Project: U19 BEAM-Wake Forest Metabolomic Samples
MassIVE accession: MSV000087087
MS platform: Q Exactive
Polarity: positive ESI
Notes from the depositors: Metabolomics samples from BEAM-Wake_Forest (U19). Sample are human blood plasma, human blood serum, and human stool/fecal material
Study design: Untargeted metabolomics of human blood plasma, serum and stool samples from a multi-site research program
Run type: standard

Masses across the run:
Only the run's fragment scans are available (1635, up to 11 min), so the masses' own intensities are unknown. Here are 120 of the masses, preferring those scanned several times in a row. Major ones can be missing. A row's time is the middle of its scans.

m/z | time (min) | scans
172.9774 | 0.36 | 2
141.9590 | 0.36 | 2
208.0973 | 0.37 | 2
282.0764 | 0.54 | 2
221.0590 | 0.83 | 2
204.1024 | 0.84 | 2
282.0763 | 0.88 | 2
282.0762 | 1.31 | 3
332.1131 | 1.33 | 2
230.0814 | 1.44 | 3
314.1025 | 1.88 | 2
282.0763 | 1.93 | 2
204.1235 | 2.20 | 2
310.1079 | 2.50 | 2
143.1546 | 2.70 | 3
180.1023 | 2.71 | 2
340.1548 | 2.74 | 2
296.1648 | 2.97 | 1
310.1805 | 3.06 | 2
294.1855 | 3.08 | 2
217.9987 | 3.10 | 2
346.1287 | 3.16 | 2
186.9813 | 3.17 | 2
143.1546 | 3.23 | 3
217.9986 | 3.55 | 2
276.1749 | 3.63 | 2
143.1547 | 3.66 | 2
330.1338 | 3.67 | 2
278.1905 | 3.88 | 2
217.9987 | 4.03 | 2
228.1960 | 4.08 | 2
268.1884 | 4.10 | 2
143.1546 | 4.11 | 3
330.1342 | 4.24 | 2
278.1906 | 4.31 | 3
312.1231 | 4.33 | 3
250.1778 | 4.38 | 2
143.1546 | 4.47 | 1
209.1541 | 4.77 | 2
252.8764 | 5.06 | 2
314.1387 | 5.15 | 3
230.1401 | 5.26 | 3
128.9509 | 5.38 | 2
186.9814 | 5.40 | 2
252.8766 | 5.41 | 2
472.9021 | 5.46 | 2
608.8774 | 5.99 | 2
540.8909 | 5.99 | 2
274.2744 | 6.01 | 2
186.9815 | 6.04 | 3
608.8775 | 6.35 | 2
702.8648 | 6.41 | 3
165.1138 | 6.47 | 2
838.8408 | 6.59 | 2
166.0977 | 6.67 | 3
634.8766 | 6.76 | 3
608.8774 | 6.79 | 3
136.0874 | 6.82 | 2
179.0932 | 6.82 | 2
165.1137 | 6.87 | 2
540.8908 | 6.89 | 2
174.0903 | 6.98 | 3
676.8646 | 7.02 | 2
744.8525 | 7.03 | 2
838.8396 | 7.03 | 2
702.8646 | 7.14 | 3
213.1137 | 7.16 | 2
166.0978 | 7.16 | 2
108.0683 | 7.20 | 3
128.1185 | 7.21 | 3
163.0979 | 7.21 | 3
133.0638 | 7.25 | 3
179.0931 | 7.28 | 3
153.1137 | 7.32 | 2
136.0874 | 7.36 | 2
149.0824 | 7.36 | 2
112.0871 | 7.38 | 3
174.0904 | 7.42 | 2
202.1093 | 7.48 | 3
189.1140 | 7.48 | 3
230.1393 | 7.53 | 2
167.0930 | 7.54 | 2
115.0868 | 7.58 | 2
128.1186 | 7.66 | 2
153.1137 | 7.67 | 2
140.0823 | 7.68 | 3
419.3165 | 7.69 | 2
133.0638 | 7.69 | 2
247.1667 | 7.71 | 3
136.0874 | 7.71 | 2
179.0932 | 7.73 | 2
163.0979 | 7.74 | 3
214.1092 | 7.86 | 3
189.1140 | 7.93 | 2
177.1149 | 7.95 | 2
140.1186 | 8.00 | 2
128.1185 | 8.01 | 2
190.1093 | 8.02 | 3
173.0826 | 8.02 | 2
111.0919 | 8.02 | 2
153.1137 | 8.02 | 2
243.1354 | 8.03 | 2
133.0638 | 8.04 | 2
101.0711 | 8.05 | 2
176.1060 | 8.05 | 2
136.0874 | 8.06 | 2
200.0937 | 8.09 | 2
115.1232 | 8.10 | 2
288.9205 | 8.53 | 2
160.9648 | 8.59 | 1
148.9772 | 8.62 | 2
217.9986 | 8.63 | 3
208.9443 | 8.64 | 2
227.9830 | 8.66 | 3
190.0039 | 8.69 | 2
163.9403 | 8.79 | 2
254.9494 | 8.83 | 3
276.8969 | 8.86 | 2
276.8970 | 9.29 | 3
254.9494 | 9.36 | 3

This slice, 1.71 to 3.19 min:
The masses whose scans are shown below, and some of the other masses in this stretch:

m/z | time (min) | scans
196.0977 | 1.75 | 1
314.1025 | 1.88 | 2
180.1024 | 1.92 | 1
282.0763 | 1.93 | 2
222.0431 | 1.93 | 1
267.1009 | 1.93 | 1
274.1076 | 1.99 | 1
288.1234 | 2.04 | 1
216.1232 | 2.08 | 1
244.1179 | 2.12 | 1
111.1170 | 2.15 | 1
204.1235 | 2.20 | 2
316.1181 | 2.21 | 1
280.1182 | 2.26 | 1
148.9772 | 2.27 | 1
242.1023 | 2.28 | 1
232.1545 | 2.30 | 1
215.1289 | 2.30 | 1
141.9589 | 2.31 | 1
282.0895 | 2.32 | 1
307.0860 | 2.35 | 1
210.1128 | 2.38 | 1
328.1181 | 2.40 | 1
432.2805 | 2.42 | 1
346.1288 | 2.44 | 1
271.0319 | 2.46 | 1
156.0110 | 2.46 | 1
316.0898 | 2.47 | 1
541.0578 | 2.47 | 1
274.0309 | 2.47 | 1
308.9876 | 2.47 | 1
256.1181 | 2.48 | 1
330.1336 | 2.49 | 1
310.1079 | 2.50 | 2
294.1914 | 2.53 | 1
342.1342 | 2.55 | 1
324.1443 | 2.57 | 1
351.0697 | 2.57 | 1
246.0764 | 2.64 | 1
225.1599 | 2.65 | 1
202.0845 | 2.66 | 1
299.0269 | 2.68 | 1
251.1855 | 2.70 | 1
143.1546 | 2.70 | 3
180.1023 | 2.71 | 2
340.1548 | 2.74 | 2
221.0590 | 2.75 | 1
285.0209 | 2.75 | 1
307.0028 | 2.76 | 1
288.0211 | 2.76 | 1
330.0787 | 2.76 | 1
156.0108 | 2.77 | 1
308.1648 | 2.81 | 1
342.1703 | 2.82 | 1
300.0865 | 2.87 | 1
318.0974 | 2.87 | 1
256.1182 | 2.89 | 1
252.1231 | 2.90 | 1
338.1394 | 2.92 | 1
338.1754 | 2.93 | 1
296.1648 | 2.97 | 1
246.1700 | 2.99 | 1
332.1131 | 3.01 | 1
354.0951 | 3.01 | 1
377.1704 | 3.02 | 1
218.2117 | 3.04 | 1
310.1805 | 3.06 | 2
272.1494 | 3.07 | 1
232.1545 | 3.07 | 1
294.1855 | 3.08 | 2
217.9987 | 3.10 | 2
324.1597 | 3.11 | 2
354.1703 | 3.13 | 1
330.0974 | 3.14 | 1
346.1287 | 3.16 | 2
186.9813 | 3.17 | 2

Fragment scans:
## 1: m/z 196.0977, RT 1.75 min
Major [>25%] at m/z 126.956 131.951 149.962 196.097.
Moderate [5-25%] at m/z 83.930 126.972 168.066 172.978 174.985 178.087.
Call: Best ion formula, uncertain: C10H14NO3+. Some main peaks are unassigned, so the spectrum may be mixed.

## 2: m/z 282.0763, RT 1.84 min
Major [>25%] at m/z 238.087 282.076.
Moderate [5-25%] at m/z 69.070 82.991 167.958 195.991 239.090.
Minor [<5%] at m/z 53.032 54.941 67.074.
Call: Likely formula C16H11NO4 ([M+H]+, ion C16H12NO4+). A better scan would help confirm this.
Peaks:
238.087: C15H12NO2+ (loss of CO2)
282.076: C16H12NO4+ (precursor)

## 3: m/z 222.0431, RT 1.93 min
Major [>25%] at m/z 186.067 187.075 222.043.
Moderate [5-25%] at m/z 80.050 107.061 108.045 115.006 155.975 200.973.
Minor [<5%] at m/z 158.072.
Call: Best ion formula, uncertain: C10H9ClN3O+.
Peaks:
80.050: C5H6N+ (loss of C5H3ClN2O)
107.061: C6H7N2+ (loss of C4H2ClNO)
108.045: C6H6NO+ (loss of C4H3ClN2)
115.006: C4H4ClN2+ (loss of C6H5NO)
158.072: C9H8N3+ (loss of CHClO)
186.067: C10H8N3O+ (loss of HCl)
187.075: C10H9N3O+•
222.043: C10H9ClN3O+ (precursor)

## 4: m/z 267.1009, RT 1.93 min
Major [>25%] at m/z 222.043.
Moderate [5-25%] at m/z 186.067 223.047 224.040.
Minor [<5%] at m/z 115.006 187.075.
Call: Mass differences fit C2H7N to 222.043. Candidate ion formulas, none certain: C12H16ClN4O+ 0.73. If right, neutral C12H15ClN4O, [M+H]+. If C12H16ClN4O+: peaks explained: 222.043 C10H9ClN3O+, 187.075 C7H12ClN4+, 115.006 C4H4ClN2+. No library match.

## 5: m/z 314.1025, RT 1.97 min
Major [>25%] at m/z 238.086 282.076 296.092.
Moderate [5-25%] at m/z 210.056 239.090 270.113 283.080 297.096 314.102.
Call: Likely formula C17H15NO5 ([M+H]+, ion C17H16NO5+).
Peaks:
210.056: C13H8NO2+ (loss of C4H8O3)
238.086: C15H12NO2+ (loss of C2H4O3)
270.113: C16H16NO3+ (loss of CO2)
282.076: C16H12NO4+ (loss of CH4O)
296.092: C17H14NO4+ (loss of H2O)
314.102: C17H16NO5+ (precursor)

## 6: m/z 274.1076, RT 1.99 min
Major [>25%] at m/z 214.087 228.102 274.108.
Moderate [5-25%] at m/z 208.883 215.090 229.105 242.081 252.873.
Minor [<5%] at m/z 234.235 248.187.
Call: Mass differences fit CH4O to 242.081, CH2O2 to 228.102, C2H4O2 to 214.087. Candidate ion formulas, none certain: C15H16NO4+ 0.94. If right, neutral C15H15NO4, [M+H]+. If C15H16NO4+: assigned product ions: 242.081 C14H12NO3+, 228.102 C14H14NO2+, 214.087 C13H12NO2+. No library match.

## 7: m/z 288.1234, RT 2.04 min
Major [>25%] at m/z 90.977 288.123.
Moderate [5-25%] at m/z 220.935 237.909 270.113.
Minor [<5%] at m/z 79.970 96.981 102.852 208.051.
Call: Likely formula C16H17NO4 ([M+H]+, ion C16H18NO4+).

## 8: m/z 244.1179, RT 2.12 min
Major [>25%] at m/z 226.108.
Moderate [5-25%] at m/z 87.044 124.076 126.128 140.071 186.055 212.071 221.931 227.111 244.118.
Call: Likely formula C11H17NO5 ([M+H]+, ion C11H18NO5+).
Peaks:
87.044: C4H7O2+ (loss of C7H11NO3)
124.076: C7H10NO+ (loss of C4H8O4)
126.128: C8H16N+ (loss of C3H2O5)
140.071: C7H10NO2+ (loss of C4H8O3)
226.108: C11H16NO4+ (loss of H2O)
244.118: C11H18NO5+ (precursor)

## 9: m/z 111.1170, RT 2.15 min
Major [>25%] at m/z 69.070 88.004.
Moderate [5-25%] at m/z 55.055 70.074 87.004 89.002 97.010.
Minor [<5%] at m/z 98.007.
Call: Composition C8H15+; not identified further.
Peaks:
55.055: C4H7+ (loss of C4H8)
69.070: C5H9+ (loss of C3H6)

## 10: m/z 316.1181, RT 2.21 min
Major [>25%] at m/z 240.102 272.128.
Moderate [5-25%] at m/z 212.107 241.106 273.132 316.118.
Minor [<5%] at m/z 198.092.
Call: Best ion formula, uncertain: C17H18NO5+.
Peaks:
198.092: C13H12NO+ (loss of C4H6O4)
212.107: C14H14NO+ (loss of C3H4O4)
240.102: C15H14NO2+ (loss of C2H4O3)
272.128: C16H18NO3+ (loss of CO2)
316.118: C17H18NO5+ (precursor)

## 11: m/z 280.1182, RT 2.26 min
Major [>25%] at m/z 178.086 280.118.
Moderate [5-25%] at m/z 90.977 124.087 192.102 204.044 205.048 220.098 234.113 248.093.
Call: Composition C14H18NO5+; not identified further.
Peaks:
178.086: C10H12NO2+ (loss of C4H6O3)
192.102: C11H14NO2+ (loss of C3H4O3)
220.098: C12H14NO3+ (loss of C2H4O2)
234.113: C13H16NO3+ (loss of CH2O2)
248.093: C13H14NO4+ (loss of CH4O)
280.118: C14H18NO5+ (precursor)
Ranked candidates for C14H17NO5 [M+H]+:
COc1cc(OC)c2c(c1)N(C)C(=O)CC2CC(=O)O 14%
COc1cc2c(cc1OC)N(C)C(=O)CC2CC(=O)O 7%
COc1ccc(OC)c2c1C(CC(=O)O)CC(=O)N2C 7%
COc1cc(OC)c2c(c1)C(CC(=O)O)CC(=O)N2C 6%
other 66%

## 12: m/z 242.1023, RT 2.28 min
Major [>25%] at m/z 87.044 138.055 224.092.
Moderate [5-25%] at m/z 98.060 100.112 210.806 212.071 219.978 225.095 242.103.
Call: Likely formula C11H15NO5 ([M+H]+, ion C11H16NO5+).
Peaks:
87.044: C4H7O2+ (loss of C7H9NO3)
98.060: C5H8NO+ (loss of C6H8O4)
138.055: C7H8NO2+ (loss of C4H8O3)
224.092: C11H14NO4+ (loss of H2O)
242.103: C11H16NO5+ (precursor)

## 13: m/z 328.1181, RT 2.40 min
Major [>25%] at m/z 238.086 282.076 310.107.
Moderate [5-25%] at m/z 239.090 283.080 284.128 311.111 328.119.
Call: Likely formula C18H17NO5 ([M+H]+, ion C18H18NO5+).
Peaks:
238.086: C15H12NO2+ (loss of C3H6O3)
282.076: C16H12NO4+ (loss of C2H6O)
284.128: C17H18NO3+ (loss of CO2)
310.107: C18H16NO4+ (loss of H2O)
328.119: C18H18NO5+ (precursor)

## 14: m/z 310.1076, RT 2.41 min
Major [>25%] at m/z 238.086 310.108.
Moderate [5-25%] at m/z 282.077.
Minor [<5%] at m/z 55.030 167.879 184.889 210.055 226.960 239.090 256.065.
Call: Best ion formula, uncertain: C18H16NO4+.
Peaks:
210.055: C13H8NO2+ (loss of C5H8O2)
238.086: C15H12NO2+ (loss of C3H4O2)
282.077: C16H12NO4+ (loss of C2H4)
310.108: C18H16NO4+ (precursor)

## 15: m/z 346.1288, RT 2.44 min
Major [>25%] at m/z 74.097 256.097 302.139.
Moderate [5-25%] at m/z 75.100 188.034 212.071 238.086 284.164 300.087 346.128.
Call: Best ion formula, uncertain: C18H20NO6+.
Peaks:
74.097: C4H12N+
188.034: C10H6NO3+ (loss of C8H14O3)
212.071: C13H10NO2+ (loss of C5H10O4)
238.086: C15H12NO2+ (loss of C3H8O4)
256.097: C15H14NO3+ (loss of C3H6O3)
300.087: C16H14NO5+ (loss of C2H6O)
302.139: C17H20NO4+ (loss of CO2)
346.128: C18H20NO6+ (precursor)

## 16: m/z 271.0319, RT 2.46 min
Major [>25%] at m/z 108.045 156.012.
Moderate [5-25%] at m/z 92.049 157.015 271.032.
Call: Level 2: sulfamethizole | C9H10N4O2S2 | [M+H]+ | Cc1nnc(NS(=O)(=O)c2ccc(N)cc2)s1.
Peaks:
92.049: C6H6N+ (*c1ccc(N)cc1)
108.045: C6H6NO+ (loss of C3H5N3OS2)
156.012: C6H6NO2S+ (*S(=O)(=O)c1ccc(N)cc1)
271.032: C9H11N4O2S2+ (precursor)

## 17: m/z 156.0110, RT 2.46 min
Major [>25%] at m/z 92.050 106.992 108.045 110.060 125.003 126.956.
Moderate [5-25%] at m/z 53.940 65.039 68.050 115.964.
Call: Likely formula C6H5NO2S ([M+H]+, ion C6H6NO2S+).
Peaks:
65.039: C5H5+ (loss of CHNO2S)
68.050: C4H6N+ (loss of C2O2S)
92.050: C6H6N+ (loss of O2S)
108.045: C6H6NO+ (loss of OS)

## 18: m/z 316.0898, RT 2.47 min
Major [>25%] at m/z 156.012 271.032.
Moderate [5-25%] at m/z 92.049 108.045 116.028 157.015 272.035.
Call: Mass differences fit C2H7N to 271.032. No confident formula. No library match.

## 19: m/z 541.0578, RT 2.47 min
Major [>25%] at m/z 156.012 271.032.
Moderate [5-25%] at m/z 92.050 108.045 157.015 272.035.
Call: Appears at about the same time as scan 16, and together they fit one molecule, C9H10N4O2S2, as [M+H]+ there and [2M+H]+ here. From this scan alone: Possibly a dimer of the ion at 271.032. No confident formula. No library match.

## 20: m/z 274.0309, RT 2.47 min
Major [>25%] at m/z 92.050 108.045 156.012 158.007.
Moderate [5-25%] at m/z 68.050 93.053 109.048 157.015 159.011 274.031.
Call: No confident formula. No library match.

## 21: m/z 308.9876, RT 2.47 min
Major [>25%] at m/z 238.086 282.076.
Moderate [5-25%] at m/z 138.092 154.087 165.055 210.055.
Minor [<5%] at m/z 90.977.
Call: Comes out with scan 16, and the two masses fit one molecule, C9H10N4O2S2, as [M+H]+ there and [M+K]+ here. The ion is then C9H10KN4O2S2+.

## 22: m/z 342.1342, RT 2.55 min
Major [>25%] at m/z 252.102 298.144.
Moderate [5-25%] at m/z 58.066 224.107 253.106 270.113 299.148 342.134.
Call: Mass differences fit CO2 to 298.144. No confident formula. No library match.

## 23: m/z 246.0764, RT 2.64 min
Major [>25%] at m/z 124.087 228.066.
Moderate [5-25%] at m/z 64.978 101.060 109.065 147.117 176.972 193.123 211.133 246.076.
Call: Mass differences fit H2O to 228.066. No confident formula. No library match.

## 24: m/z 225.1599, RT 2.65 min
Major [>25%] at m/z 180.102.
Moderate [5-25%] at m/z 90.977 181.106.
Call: Best ion formula, uncertain: C12H21N2O2+.
Peaks:
180.102: C10H14NO2+ (loss of C2H7N)
Ranked candidates for C12H20N2O2 [M+H]+:
2,5-bis[(dimethylamino)methyl]benzene-1,4-diol, CN(C)Cc1cc(O)c(CN(C)C)cc1O 13%
other 87%

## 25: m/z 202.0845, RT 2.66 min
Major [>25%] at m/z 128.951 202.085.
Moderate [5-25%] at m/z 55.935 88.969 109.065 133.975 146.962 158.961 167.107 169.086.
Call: Best ion formula, uncertain: C10H13NNaO2+. Another ion of the same compound would help confirm this.

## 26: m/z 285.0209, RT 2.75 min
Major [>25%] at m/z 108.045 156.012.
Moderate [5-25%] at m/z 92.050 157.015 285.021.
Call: Level 2: Sulfachloropyridazine | C10H9ClN4O2S | [M+H]+ | Nc1ccc(S(=O)(=O)Nc2ccc(Cl)nn2)cc1 Could also be Sulfaclozine (Nc1ccc(S(=O)(=O)Nc2cncc(Cl)n2)cc1).
Peaks:
92.050: C6H6N+ (loss of C4H4ClN3O2S)
108.045: C6H6NO+ (loss of C4H4ClN3OS)
156.012: C6H6NO2S+ (loss of C4H4ClN3)
285.021: C10H10ClN4O2S+ (precursor)

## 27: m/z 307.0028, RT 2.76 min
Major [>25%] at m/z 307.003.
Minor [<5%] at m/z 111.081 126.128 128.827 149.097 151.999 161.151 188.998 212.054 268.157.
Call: Elutes with scan 26, and the two masses fit one molecule, C10H9ClN4O2S, as [M+H]+ there and [M+Na]+ here. The ion is then C10H9ClN4NaO2S+.

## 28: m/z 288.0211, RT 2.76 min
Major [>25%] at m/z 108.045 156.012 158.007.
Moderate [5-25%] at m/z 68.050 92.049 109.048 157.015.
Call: [M+H]+ of C10H10ClN3O3S; best candidate, uncertain: Cc1onc(NS(=O)(=O)c2ccc(N)cc2)c1Cl.
Peaks:
68.050: C4H6N+
92.049: C6H6N+ (loss of C4H5ClN2O3S)
108.045: C6H6NO+ (loss of C4H5ClN2O2S)
156.012: C6H6NO2S+ (loss of C4H5ClN2O)
Ranked candidates for C10H10ClN3O3S [M+H]+:
Cc1onc(NS(=O)(=O)c2ccc(N)cc2)c1Cl 67%
other 33%

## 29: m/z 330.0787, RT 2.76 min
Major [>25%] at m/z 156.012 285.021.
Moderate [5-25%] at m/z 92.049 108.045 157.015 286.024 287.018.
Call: Mass differences fit C2H7N to 285.021. No confident formula. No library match.

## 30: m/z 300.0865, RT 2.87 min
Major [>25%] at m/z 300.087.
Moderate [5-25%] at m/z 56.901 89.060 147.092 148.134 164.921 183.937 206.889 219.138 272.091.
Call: Best ion formula, uncertain: C16H14NO5+. Another ion of the same compound would help confirm this.

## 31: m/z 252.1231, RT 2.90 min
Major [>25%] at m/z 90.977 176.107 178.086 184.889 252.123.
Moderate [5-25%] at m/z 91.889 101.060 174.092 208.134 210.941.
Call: Composition C13H18NO4+; not identified further. A better scan would help confirm this.

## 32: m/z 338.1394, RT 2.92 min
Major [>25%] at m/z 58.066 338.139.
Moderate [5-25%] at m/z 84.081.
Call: Best ion formula, uncertain: C20H20NO4+. A better scan would help confirm this.
Peaks:
58.066: C3H8N+
84.081: C5H10N+
338.139: C20H20NO4+ (precursor)

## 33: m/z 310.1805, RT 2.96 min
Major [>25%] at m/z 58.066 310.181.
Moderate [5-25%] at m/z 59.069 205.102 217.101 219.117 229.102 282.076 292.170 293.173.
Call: Composition C20H24NO2+; not identified further.
Peaks:
58.066: C3H8N+
205.102: C16H13+ (loss of C4H11NO2)
217.101: C17H13+
219.117: C17H15+ (loss of C3H9NO2)
229.102: C18H13+
292.170: C20H22NO+ (loss of H2O)
310.181: C20H24NO2+ (precursor)

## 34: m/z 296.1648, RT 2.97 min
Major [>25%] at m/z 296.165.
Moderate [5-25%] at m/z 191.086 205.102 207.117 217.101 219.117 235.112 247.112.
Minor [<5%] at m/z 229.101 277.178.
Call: Likely formula C19H21NO2 ([M+H]+, ion C19H22NO2+).
Peaks:
191.086: C15H11+ (loss of C4H11NO2)
205.102: C16H13+ (loss of C3H9NO2)
207.117: C16H15+ (loss of C3H7NO2)
217.101: C17H13+
219.117: C17H15+ (loss of C2H7NO2)
229.101: C18H13+
235.112: C17H15O+ (loss of C2H7NO)
247.112: C18H15O+
296.165: C19H22NO2+ (precursor)

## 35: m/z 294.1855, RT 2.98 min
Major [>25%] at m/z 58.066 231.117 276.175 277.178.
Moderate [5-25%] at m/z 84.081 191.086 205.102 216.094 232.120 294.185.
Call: Likely formula C20H23NO ([M+H]+, ion C20H24NO+).
Peaks:
58.066: C3H8N+
84.081: C5H10N+
191.086: C15H11+ (loss of C5H13NO)
205.102: C16H13+ (loss of C4H11NO)
216.094: C17H12+•
231.117: C18H15+
276.175: C20H22N+ (loss of H2O)
294.185: C20H24NO+ (precursor)
Ranked candidates for C20H23NO [M+H]+:
E-10-Hydroxyamitriptyline, CN(C)CCC=C1c2ccccc2CC(O)c2ccccc21 62%
CN(C)CCCC1(O)c2ccccc2C=Cc2ccccc21 5%
other 33%

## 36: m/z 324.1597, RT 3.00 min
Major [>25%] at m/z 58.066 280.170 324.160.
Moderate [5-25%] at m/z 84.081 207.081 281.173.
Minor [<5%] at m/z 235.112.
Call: Composition C20H22NO3+; not identified further.
Peaks:
58.066: C3H8N+
84.081: C5H10N+
207.081: C15H11O+ (loss of C5H11NO2)
235.112: C17H15O+ (loss of C3H7NO2)
280.170: C19H22NO+ (loss of CO2)
324.160: C20H22NO3+ (precursor)

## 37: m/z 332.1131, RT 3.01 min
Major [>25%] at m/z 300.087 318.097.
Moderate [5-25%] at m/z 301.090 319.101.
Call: Composition C17H18NO6+; not identified further.
Peaks:
300.087: C16H14NO5+ (loss of CH4O)
318.097: C16H16NO6+ (loss of CH2)

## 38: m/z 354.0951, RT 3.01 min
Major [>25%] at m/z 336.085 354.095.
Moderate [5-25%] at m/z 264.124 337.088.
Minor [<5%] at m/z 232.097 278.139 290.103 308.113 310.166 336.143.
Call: Likely formula C17H17NO6 ([M+Na]+, ion C17H17NNaO6+). Another ion of the same compound would help confirm this.
Peaks:
232.097: C13H14NO3+ (loss of C4H3NaO3)
290.103: C15H16NO5+ (loss of C2HNaO)
336.085: C17H15NNaO5+ (loss of H2O)
354.095: C17H17NNaO6+ (precursor)

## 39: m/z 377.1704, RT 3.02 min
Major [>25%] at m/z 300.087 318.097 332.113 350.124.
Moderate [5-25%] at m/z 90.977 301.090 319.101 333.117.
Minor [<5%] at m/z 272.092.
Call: Mass differences fit C2H7N to 332.113, C3H9N to 318.097. Candidate ion formulas, none certain: C19H25N2O6+ 0.23. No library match.

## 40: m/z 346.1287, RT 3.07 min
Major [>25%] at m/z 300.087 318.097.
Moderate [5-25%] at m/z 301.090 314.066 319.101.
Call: Likely formula C18H19NO6 ([M+H]+, ion C18H20NO6+).
Peaks:
300.087: C16H14NO5+ (loss of C2H6O)
318.097: C16H16NO6+ (loss of C2H4)

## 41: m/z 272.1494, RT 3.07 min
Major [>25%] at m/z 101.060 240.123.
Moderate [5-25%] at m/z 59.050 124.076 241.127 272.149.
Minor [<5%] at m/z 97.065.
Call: Likely formula C13H21NO5 ([M+H]+, ion C13H22NO5+).
Peaks:
59.050: C3H7O+
97.065: C6H9O+ (loss of C7H13NO4)
101.060: C5H9O2+ (loss of C8H13NO3)
124.076: C7H10NO+ (loss of C6H12O4)
240.123: C12H18NO4+ (loss of CH4O)
272.149: C13H22NO5+ (precursor)
Ranked candidates for C13H21NO5 [M+H]+:
C=CC(=O)N(CCCC(=O)OC)CCCC(=O)OC 10%
other 90%

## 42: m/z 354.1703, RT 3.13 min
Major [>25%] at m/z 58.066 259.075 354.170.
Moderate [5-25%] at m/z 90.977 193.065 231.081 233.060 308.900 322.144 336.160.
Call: Composition C21H24NO4+; not identified further.

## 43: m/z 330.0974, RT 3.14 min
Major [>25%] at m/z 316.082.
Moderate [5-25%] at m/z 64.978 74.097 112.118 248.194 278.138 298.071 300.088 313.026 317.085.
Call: Best ion formula, uncertain: C17H16NO6+.
Peaks:
298.071: C16H12NO5+ (loss of CH4O)
300.088: C16H14NO5+ (loss of CH2O)
316.082: C16H14NO6+ (loss of CH2)

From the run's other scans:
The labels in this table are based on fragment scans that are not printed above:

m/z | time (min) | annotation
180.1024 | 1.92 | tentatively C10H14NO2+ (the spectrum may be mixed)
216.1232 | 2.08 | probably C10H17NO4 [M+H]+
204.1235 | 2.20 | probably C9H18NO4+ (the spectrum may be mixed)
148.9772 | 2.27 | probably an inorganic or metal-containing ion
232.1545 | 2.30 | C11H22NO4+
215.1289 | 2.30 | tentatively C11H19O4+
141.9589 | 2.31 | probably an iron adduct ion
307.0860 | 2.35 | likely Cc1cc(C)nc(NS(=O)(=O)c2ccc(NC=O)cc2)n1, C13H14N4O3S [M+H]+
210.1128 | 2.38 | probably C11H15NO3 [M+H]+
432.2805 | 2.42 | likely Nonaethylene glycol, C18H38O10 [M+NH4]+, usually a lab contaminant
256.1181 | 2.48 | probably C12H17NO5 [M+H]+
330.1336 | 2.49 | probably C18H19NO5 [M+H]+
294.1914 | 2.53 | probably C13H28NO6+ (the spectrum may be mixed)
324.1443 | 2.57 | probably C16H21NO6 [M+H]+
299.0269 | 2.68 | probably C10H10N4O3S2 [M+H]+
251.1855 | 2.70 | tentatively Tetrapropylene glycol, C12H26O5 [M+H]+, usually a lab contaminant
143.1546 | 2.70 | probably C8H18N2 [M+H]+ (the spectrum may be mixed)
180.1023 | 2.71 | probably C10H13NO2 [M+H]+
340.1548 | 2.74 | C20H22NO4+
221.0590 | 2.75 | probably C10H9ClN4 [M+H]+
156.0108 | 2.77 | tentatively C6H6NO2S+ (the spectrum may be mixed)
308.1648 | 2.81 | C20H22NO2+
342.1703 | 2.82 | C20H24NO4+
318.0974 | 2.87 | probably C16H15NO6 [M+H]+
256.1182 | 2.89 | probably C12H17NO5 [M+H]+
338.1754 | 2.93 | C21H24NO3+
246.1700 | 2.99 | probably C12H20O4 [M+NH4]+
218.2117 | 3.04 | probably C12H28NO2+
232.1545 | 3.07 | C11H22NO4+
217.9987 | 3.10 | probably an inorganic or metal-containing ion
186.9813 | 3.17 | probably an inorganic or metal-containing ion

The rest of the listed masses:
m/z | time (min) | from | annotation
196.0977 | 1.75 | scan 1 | tentatively C10H14NO3+ (the spectrum may be mixed)
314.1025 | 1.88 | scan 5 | probably C17H15NO5 [M+H]+
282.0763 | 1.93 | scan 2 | probably C16H11NO4 [M+H]+
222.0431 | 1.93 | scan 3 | tentatively C10H9ClN3O+
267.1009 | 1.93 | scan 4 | unknown
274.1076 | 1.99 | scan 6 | unknown
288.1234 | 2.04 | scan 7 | probably C16H17NO4 [M+H]+
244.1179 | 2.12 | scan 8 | probably C11H17NO5 [M+H]+
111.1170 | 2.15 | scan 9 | C8H15+
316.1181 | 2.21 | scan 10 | tentatively C17H18NO5+
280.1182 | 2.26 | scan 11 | C14H18NO5+
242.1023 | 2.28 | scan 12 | probably C11H15NO5 [M+H]+
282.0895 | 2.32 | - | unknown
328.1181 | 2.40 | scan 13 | probably C18H17NO5 [M+H]+
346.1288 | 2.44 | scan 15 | tentatively C18H20NO6+
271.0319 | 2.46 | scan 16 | putatively sulfamethizole, C9H10N4O2S2 [M+H]+, often an added standard
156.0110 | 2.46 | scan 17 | probably C6H5NO2S [M+H]+
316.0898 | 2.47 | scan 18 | unknown
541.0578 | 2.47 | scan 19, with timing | probably [2M+H]+ of the molecule that gives 271.0319 (putatively sulfamethizole), often an added standard
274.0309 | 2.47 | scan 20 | unknown
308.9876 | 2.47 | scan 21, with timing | probably [M+K]+ of the molecule that gives 271.0319 (putatively sulfamethizole), often an added standard
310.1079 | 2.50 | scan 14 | tentatively C18H16NO4+
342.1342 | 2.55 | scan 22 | unknown
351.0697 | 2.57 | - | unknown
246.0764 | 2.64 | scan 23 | unknown
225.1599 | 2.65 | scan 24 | tentatively C12H21N2O2+
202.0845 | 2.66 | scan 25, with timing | probably [M+Na]+ of the molecule that gives 180.1023 (C10H13NO2)
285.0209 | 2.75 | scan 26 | putatively Sulfachloropyridazine or an isomer, C10H9ClN4O2S [M+H]+, often an added standard
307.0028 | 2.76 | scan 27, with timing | probably [M+Na]+ of the molecule that gives 285.0209 (putatively Sulfachloropyridazine or an isomer), often an added standard
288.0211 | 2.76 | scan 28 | tentatively Cc1onc(NS(=O)(=O)c2ccc(N)cc2)c1Cl, C10H10ClN3O3S [M+H]+, often an added standard
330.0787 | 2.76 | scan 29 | unknown
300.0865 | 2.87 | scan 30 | tentatively C16H14NO5+
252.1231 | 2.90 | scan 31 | probably C13H18NO4+
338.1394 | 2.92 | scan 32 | tentatively C20H20NO4+
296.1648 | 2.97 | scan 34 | probably C19H21NO2 [M+H]+
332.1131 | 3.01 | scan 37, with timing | probably [M+H]+ of the molecule that gives 354.0951 (C17H17NO6)
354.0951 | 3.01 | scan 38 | probably C17H17NO6 [M+Na]+
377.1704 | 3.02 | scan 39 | unknown
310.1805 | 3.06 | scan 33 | C20H24NO2+
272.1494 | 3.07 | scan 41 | probably C13H21NO5 [M+H]+
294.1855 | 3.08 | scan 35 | probably C20H23NO [M+H]+
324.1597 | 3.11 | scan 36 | C20H22NO3+
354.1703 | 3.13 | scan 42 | probably C21H24NO4+
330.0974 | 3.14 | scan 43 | tentatively C17H16NO6+
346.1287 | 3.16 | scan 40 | probably C18H19NO6 [M+H]+

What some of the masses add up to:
- At 2.46 min, 3 masses probably come from one molecule, putatively sulfamethizole (C9H10N4O2S2), often an added standard: 271.0319 [M+H]+, 308.9876 [M+K]+ and 541.0578 [2M+H]+.
- At 2.71 min, 2 masses probably come from one molecule, C10H13NO2: 180.1023 [M+H]+ and 202.0845 [M+Na]+.
- At 2.75 min, 2 masses probably come from one molecule, putatively Sulfachloropyridazine or an isomer (C10H9ClN4O2S), often an added standard: 285.0209 [M+H]+ and 307.0028 [M+Na]+.
- At 3.01 min, 2 masses probably come from one molecule, C17H17NO6: 354.0951 [M+Na]+ and 332.1131 [M+H]+.